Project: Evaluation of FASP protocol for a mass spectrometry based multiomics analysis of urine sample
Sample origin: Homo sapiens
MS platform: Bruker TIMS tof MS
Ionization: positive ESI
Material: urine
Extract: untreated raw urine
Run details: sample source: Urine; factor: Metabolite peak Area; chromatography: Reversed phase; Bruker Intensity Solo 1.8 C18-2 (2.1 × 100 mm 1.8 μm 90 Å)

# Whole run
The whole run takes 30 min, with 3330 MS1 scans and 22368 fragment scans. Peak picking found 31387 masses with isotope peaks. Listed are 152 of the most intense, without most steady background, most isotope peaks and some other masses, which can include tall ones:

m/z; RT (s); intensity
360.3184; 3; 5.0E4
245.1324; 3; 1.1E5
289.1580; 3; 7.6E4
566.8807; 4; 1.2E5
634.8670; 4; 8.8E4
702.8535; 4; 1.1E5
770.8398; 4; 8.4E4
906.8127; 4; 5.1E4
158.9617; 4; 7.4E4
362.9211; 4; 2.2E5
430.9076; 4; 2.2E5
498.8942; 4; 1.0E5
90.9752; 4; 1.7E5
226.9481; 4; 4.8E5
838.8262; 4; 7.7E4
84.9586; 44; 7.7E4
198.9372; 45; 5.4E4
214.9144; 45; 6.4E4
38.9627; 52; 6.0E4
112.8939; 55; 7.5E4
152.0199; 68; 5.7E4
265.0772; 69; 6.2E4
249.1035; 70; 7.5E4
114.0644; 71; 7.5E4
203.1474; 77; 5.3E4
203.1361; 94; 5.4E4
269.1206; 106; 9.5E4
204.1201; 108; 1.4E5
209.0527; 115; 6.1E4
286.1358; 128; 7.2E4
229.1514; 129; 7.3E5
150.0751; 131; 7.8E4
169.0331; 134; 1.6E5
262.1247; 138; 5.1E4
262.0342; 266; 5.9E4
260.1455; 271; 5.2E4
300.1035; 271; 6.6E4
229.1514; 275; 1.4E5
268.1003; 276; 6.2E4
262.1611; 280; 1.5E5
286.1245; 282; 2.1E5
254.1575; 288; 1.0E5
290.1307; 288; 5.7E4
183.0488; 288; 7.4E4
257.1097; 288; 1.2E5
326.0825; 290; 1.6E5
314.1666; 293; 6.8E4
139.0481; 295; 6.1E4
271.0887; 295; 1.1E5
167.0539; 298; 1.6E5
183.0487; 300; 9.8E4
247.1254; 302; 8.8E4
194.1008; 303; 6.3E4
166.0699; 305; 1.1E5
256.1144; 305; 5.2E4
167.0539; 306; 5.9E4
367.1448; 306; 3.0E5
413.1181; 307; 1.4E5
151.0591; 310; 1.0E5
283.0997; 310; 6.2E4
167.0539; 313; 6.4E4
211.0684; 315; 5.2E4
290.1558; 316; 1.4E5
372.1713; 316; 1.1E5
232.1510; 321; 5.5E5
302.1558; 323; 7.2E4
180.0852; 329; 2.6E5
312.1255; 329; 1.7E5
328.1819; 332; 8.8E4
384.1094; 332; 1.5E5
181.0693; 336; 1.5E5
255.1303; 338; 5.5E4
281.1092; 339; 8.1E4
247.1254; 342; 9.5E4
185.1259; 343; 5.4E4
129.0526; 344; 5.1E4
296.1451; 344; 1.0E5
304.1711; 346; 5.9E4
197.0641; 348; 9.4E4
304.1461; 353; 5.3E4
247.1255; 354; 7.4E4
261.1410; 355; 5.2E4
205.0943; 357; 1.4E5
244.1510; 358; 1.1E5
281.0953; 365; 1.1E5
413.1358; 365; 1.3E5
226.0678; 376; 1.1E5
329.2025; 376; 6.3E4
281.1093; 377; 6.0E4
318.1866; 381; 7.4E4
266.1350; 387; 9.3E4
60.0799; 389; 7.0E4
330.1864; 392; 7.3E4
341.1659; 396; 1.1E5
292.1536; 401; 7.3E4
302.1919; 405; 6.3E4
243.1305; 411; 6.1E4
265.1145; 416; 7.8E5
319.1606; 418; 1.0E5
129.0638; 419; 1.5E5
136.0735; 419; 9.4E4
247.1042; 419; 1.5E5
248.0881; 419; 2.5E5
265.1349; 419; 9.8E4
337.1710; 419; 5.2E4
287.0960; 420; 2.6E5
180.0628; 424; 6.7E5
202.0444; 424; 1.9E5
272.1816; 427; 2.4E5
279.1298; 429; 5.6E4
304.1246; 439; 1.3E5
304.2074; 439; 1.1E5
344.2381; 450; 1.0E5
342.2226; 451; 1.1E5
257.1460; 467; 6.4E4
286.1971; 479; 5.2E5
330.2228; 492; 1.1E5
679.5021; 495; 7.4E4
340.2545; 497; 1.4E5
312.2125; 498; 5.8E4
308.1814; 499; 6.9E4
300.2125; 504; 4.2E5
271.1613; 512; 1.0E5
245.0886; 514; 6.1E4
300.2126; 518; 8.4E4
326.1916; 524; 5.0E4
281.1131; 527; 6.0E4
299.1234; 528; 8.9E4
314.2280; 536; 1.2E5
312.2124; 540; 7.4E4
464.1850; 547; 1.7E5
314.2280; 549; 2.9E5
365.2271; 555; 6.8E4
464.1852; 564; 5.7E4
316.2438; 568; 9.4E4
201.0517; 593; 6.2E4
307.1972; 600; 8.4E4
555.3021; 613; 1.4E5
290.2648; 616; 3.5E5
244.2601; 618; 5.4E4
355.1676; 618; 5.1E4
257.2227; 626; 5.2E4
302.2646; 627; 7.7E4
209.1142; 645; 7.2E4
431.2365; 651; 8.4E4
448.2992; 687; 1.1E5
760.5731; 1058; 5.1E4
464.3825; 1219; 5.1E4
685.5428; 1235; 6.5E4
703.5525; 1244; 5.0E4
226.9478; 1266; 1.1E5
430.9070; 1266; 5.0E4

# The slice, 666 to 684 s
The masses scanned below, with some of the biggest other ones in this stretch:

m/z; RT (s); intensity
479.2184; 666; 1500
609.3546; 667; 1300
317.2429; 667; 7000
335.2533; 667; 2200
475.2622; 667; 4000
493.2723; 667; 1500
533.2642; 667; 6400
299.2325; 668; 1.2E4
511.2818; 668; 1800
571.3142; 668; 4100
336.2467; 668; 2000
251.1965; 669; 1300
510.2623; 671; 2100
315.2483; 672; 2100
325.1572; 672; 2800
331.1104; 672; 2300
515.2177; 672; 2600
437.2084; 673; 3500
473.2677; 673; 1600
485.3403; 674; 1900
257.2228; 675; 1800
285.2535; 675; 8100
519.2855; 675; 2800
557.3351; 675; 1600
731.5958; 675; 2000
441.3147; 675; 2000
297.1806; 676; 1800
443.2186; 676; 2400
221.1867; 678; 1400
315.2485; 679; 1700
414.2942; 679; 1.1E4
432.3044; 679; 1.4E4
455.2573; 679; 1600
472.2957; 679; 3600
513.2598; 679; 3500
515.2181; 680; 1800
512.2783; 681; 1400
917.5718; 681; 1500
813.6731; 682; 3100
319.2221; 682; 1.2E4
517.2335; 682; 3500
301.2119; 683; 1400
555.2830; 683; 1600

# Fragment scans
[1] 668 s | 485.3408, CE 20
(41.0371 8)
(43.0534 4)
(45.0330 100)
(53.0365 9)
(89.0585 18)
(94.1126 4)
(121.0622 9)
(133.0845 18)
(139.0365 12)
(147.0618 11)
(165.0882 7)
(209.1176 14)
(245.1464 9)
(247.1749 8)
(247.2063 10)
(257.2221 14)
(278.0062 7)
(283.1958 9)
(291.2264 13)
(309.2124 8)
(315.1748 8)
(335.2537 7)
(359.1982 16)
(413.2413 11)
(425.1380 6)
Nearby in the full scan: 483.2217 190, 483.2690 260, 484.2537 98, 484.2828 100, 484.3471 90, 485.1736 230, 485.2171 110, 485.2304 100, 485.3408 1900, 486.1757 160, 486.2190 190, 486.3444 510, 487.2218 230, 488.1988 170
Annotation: Low-mass fragments fit 89.0585 C4H9O2+, 45.0330 C2H5O+, 41.0371 C3H5+. Often a marker: 89.0585 (polyethylene glycol unit); isomers are possible.

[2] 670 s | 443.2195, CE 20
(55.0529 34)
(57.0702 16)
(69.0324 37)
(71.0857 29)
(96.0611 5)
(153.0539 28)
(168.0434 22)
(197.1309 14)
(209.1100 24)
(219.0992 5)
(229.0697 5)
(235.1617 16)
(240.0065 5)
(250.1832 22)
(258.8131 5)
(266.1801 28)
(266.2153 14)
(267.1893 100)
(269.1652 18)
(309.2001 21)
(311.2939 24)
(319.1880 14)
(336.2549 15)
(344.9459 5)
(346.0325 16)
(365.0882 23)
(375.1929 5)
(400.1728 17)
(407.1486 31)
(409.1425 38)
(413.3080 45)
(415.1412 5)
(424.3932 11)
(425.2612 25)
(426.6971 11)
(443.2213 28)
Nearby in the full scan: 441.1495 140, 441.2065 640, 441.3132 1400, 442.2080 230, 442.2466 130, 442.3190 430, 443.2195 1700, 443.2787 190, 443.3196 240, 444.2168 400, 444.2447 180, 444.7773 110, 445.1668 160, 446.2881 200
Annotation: Losses from the precursor: C6H8O6 to 267.1893. Low-mass fragments fit 71.0857 C5H11+, 57.0702 C4H9+, 55.0529 C4H7+.

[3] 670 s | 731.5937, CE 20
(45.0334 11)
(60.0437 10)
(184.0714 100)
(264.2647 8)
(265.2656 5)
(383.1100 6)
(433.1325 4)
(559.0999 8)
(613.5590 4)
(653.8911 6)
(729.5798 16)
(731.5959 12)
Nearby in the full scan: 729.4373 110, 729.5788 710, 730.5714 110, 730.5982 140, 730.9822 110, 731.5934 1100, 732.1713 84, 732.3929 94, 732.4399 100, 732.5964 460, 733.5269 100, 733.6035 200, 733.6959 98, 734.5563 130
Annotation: Tentative composition C41H84N2O6P+. This scan alone may not settle the call.
Peak assignments:
- m/z 45.0334 C2H5O+
- m/z 60.0437 C2H6NO+
- m/z 184.0714 C5H15NO4P+
- m/z 264.2647 C18H34N+
- m/z 265.2656 C17H33N2+
- m/z 731.5959 C41H84N2O6P+ (precursor)

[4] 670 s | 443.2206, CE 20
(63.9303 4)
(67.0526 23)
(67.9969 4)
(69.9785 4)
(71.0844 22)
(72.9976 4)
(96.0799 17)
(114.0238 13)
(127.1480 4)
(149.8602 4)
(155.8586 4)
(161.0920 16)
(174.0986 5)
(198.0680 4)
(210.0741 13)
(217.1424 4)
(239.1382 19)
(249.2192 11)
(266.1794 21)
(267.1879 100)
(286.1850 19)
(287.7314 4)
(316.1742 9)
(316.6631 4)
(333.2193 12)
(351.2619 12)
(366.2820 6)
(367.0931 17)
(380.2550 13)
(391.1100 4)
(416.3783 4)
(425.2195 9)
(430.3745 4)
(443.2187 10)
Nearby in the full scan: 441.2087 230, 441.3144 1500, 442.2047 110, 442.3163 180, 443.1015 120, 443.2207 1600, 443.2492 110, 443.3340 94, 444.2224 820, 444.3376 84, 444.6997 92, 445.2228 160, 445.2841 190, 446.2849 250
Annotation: Losses from the precursor: C6H8O6 to 267.1879. Low-mass fragments fit 71.0844 C5H11+.

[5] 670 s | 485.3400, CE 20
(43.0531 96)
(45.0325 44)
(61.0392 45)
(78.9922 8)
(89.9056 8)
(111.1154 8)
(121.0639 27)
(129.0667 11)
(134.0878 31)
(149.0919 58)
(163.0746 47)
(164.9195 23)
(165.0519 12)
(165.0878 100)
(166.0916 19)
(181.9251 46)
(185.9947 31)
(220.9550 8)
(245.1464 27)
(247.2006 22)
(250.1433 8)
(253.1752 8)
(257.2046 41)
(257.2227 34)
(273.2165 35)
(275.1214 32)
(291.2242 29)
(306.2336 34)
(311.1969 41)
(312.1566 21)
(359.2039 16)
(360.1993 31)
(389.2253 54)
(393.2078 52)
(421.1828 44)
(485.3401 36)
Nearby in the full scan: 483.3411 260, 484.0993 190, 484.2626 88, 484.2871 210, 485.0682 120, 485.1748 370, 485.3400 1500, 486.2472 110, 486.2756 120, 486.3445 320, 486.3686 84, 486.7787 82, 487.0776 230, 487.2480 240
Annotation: Low-mass fragments fit 111.1154 C8H15+, 45.0325 C2H5O+, 43.0531 C3H7+.

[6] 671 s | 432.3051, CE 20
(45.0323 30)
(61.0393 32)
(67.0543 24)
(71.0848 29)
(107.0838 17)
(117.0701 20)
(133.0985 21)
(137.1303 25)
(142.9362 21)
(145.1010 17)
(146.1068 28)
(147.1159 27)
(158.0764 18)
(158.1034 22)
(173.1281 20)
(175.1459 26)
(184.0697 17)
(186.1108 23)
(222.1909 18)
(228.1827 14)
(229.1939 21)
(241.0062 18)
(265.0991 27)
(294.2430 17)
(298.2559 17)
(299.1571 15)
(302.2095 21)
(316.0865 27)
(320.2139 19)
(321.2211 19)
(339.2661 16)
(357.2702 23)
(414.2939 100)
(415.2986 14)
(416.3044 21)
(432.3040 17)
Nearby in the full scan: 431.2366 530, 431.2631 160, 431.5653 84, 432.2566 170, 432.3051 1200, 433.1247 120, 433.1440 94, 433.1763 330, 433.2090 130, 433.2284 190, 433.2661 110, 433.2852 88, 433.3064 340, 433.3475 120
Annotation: Tentative composition C26H42NO4+. This scan alone may not settle the call.
Peak assignments:
- m/z 45.0323 C2H5O+
- m/z 67.0543 C5H7+
- m/z 71.0848 C5H11+
- m/z 107.0838 C8H11+
- m/z 117.0701 C9H9+
- m/z 137.1303 C10H17+
- m/z 145.1010 C11H13+
- m/z 147.1159 C11H15+
- m/z 175.1459 C13H19+
- m/z 186.1108 C9H16NO3+
- m/z 229.1939 C17H25+
- m/z 294.2430 C18H32NO2+
- m/z 302.2095 C19H28NO2+
- m/z 321.2211 C23H29O+
- m/z 339.2661 C24H35O+ (loss of C2H7NO3)
- m/z 414.2939 C26H40NO3+ (loss of H2O)
- m/z 432.3040 C26H42NO4+ (precursor)

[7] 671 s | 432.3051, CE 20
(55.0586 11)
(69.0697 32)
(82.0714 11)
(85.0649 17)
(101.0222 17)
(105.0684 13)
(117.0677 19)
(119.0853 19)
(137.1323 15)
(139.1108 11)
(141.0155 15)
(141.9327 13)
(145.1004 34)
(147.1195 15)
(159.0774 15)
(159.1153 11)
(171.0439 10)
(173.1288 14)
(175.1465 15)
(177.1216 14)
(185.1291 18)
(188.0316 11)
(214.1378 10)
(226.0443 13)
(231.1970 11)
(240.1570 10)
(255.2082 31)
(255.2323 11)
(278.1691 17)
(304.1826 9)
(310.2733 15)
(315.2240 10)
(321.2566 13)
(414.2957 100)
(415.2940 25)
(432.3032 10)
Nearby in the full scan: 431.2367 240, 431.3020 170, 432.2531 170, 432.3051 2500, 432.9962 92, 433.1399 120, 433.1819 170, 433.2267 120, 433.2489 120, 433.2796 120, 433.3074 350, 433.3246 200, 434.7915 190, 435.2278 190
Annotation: The ion is C26H42NO4+. This scan alone may not settle the call.
Peak assignments:
- m/z 69.0697 C5H9+
- m/z 85.0649 C5H9O+
- m/z 101.0222 C4H5O3+
- m/z 105.0684 C8H9+
- m/z 117.0677 C9H9+
- m/z 119.0853 C9H11+
- m/z 137.1323 C10H17+
- m/z 139.1108 C9H15O+
- m/z 145.1004 C11H13+
- m/z 159.1153 C12H15+
- m/z 171.0439 C11H7O2+
- m/z 175.1465 C13H19+
- m/z 188.0316 C10H6NO3+
- m/z 240.1570 C13H22NO3+
- m/z 255.2082 C19H27+
- m/z 255.2323 C16H31O2+
- m/z 310.2733 C19H36NO2+
- m/z 321.2566 C24H33+
- m/z 414.2957 C26H40NO3+ (loss of H2O)

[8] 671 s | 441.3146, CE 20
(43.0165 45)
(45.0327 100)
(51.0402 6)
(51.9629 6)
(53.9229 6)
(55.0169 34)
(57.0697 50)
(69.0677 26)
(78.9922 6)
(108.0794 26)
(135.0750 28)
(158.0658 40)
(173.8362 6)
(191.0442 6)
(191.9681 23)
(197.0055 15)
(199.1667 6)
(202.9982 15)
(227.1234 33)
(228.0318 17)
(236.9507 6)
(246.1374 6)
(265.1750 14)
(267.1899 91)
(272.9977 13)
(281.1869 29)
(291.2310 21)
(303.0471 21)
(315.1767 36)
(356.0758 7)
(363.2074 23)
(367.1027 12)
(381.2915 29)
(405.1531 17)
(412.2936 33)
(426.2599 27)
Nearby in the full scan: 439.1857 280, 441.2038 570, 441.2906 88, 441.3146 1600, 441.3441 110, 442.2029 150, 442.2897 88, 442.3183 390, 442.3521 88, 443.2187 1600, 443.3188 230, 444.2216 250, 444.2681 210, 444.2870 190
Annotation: Losses from the precursor: C2H4O2 to 381.2915. Low-mass fragments fit 69.0677 C5H9+, 57.0697 C4H9+, 55.0169 C3H3O+, 45.0327 C2H5O+, 43.0165 C2H3O+.

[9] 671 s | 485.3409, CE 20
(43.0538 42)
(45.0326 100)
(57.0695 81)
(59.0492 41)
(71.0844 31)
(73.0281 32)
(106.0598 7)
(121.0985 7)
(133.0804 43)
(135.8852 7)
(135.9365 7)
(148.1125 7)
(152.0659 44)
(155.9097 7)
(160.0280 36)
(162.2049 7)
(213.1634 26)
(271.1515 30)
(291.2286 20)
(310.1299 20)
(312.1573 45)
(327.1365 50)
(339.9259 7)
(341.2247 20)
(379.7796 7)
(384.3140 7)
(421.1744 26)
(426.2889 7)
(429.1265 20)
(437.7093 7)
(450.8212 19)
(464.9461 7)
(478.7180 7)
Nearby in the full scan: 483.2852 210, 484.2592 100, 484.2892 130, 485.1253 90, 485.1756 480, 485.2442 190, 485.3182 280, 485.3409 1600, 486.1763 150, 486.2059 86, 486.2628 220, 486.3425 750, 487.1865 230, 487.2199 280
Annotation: Low-mass fragments fit 73.0281 C3H5O2+, 71.0844 C5H11+, 59.0492 C3H7O+, 57.0695 C4H9+, 45.0326 C2H5O+, 43.0538 C3H7+.

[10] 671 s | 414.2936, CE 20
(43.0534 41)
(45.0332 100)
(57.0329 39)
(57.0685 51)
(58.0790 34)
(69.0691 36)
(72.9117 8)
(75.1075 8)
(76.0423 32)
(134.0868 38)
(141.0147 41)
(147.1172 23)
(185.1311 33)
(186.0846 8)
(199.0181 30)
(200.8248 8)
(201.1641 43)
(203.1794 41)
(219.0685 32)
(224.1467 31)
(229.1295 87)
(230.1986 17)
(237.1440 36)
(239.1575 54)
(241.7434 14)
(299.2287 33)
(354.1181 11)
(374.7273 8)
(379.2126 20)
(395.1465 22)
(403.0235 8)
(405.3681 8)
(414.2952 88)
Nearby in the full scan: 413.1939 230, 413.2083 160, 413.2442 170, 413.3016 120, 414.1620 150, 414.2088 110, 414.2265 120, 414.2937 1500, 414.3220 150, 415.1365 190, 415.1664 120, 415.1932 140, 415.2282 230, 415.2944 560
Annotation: Elutes with scan 6, which has this ion among its fragments, so it may be a piece broken off in the ion source. From this scan alone: Tentative composition C26H40NO3+. Another ion of the same compound would help confirm this.

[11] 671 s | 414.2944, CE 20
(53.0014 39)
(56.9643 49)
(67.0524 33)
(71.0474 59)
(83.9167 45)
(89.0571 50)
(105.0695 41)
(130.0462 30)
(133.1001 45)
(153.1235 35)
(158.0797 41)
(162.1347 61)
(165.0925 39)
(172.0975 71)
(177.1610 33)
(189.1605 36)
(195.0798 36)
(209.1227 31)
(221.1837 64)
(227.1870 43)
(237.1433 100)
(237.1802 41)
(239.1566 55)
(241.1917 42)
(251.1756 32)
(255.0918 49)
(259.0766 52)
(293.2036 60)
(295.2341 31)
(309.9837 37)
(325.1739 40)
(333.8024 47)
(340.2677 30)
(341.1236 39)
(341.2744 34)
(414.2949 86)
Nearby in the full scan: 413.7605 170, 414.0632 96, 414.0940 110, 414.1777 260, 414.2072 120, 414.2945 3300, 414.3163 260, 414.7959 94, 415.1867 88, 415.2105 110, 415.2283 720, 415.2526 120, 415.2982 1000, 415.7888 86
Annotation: Elutes with scan 6, whose fragments include this mass, so it may be a piece formed before the scan. From this scan alone: Tentative composition C26H40NO3+. Another ion of the same compound would help confirm this. Much of the strong signal is not assigned to this ion.

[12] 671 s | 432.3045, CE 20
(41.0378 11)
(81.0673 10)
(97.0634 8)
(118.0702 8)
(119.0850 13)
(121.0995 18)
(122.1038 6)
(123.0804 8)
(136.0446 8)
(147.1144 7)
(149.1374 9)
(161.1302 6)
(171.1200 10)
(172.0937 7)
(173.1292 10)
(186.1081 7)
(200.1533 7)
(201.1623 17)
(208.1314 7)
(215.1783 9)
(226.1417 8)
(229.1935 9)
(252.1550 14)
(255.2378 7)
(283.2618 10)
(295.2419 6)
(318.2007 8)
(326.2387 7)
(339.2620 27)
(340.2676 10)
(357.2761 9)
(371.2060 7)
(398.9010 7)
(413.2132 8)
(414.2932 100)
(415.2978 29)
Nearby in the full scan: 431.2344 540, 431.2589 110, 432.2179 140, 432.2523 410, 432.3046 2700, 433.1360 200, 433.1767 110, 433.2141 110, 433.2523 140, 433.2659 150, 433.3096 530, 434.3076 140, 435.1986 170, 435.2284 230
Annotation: The ion is C26H42NO4+. This scan alone may not settle the call.

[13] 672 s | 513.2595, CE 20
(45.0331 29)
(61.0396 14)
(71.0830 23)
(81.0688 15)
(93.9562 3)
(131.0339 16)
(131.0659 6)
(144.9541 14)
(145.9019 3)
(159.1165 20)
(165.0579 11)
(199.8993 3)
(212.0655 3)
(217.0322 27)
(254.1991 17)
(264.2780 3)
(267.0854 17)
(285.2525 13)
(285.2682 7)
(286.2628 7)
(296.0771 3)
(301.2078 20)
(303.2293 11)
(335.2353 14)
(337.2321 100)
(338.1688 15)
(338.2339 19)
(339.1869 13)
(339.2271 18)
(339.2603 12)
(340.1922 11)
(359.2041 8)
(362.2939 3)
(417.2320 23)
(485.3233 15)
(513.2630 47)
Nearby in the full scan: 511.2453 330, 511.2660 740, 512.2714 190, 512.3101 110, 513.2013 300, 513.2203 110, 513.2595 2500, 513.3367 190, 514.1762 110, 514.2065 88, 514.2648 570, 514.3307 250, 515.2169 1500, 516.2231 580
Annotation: Losses from the precursor: C6H8O6 to 337.2321. Low-mass fragments fit 45.0331 C2H5O+.

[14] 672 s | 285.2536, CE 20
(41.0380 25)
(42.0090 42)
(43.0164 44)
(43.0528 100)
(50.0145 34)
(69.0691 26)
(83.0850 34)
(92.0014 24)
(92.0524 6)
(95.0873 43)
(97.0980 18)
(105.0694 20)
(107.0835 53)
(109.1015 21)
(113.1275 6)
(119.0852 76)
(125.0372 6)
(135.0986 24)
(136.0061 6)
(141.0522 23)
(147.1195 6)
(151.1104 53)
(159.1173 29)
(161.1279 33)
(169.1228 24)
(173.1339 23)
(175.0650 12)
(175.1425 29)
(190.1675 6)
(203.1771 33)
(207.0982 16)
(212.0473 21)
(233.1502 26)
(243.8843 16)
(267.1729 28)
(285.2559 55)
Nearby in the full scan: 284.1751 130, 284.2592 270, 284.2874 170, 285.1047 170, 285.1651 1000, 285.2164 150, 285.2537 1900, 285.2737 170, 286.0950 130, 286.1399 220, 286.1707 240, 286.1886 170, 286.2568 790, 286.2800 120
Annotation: Tentative composition C21H33+. This scan alone may not settle the call. The spectrum may be mixed.

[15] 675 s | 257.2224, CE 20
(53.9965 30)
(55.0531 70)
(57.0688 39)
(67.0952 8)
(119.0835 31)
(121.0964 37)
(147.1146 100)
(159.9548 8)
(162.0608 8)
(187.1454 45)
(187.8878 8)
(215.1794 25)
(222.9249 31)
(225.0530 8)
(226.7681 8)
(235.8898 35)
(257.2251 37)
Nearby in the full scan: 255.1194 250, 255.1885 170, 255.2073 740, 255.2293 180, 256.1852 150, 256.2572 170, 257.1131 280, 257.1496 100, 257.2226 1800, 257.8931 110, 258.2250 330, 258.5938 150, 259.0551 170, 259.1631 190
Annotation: Tentative formulas, best first: C19H29+ 0.31; C14H29N2O2+ 0.14. Low-mass fragments fit 57.0688 C4H9+, 55.0531 C4H7+.

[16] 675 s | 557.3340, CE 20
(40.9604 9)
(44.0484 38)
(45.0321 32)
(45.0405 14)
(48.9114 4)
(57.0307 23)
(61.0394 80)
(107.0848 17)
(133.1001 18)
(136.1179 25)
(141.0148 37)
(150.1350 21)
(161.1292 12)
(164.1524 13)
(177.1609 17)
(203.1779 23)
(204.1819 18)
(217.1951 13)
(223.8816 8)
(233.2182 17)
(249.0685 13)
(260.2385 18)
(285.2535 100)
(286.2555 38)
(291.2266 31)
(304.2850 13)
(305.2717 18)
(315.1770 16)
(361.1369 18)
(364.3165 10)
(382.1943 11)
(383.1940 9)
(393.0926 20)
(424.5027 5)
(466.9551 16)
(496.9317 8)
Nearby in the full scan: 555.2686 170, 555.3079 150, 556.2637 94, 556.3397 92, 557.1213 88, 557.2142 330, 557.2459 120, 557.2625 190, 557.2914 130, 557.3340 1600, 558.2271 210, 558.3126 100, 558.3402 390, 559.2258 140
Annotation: Low-mass fragments fit 45.0321 C2H5O+, 44.0484 C2H6N+.

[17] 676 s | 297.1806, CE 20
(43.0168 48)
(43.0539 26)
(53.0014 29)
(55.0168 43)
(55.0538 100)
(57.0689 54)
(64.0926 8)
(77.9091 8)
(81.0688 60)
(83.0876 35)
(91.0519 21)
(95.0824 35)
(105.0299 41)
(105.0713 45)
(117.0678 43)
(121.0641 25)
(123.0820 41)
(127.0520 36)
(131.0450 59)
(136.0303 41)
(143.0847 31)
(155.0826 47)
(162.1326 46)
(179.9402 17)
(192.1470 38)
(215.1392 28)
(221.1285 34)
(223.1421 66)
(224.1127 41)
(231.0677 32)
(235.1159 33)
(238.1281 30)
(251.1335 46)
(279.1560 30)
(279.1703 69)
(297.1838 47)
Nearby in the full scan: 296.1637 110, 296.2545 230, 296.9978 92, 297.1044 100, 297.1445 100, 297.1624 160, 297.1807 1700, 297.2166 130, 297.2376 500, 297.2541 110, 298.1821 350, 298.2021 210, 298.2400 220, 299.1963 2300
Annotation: Tentative composition C20H25O2+. This scan alone may not settle the call.

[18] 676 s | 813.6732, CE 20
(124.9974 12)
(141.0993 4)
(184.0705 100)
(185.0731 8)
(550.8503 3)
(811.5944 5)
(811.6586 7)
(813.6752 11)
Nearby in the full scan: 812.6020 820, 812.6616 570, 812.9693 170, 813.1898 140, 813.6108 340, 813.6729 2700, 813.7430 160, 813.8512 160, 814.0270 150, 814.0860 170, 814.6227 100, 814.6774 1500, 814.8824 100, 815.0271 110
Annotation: Lipid SM 42:2;O2 (C47H93N2O6P, [M+H]+); chains and positions are not fixed.
Peak assignments:
- m/z 184.0705 C5H15NO4P+
- m/z 813.6752 C47H94N2O6P+ (precursor)

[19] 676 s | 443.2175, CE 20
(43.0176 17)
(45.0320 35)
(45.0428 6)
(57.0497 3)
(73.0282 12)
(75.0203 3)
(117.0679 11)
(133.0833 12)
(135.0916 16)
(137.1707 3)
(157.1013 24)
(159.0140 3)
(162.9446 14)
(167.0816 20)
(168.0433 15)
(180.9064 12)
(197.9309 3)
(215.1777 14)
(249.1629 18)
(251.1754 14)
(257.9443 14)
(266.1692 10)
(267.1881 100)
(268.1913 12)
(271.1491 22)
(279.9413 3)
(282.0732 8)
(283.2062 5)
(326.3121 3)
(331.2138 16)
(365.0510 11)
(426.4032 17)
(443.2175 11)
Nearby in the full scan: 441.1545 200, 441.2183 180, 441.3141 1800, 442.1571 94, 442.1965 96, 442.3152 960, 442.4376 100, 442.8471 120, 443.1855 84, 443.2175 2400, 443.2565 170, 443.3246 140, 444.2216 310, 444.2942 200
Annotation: Losses from the precursor: C6H8O6 to 267.1881. Low-mass fragments fit 73.0282 C3H5O2+, 45.0320 C2H5O+, 43.0176 C2H3O+.

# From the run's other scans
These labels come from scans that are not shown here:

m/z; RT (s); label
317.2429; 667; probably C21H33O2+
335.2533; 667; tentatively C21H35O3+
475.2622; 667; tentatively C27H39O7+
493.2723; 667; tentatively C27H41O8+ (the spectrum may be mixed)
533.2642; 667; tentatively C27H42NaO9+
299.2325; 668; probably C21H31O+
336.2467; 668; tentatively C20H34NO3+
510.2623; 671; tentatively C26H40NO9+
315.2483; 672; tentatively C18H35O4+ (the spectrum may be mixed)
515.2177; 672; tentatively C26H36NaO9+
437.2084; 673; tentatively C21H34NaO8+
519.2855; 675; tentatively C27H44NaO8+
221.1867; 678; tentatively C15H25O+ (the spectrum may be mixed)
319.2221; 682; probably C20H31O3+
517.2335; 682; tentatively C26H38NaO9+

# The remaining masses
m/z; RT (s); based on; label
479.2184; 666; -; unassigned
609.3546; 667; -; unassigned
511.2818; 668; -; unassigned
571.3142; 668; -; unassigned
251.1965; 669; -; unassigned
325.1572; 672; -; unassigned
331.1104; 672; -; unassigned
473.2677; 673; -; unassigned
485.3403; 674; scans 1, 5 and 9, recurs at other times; unassigned (perhaps background, or a peak's tail)
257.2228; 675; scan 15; unassigned
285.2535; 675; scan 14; tentatively C21H33+ (the spectrum may be mixed)
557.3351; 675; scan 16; unassigned
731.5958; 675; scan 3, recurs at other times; tentatively C41H84N2O6P+ (perhaps background, or a peak's tail)
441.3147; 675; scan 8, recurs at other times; unassigned (perhaps background, or a peak's tail)
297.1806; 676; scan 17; tentatively C20H25O2+
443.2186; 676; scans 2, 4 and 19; unassigned
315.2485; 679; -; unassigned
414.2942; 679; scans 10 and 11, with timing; C26H40NO3+, probably an in-source fragment of the molecule that gives 432.3044 (tentatively C26H42NO4+)
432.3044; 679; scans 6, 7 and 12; tentatively C26H42NO4+
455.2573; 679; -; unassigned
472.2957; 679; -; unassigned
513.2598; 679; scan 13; unassigned
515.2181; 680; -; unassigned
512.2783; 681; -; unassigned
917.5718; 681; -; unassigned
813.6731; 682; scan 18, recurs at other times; SM 42:2;O2, C47H93N2O6P [M+H]+ (perhaps background, or a peak's tail)
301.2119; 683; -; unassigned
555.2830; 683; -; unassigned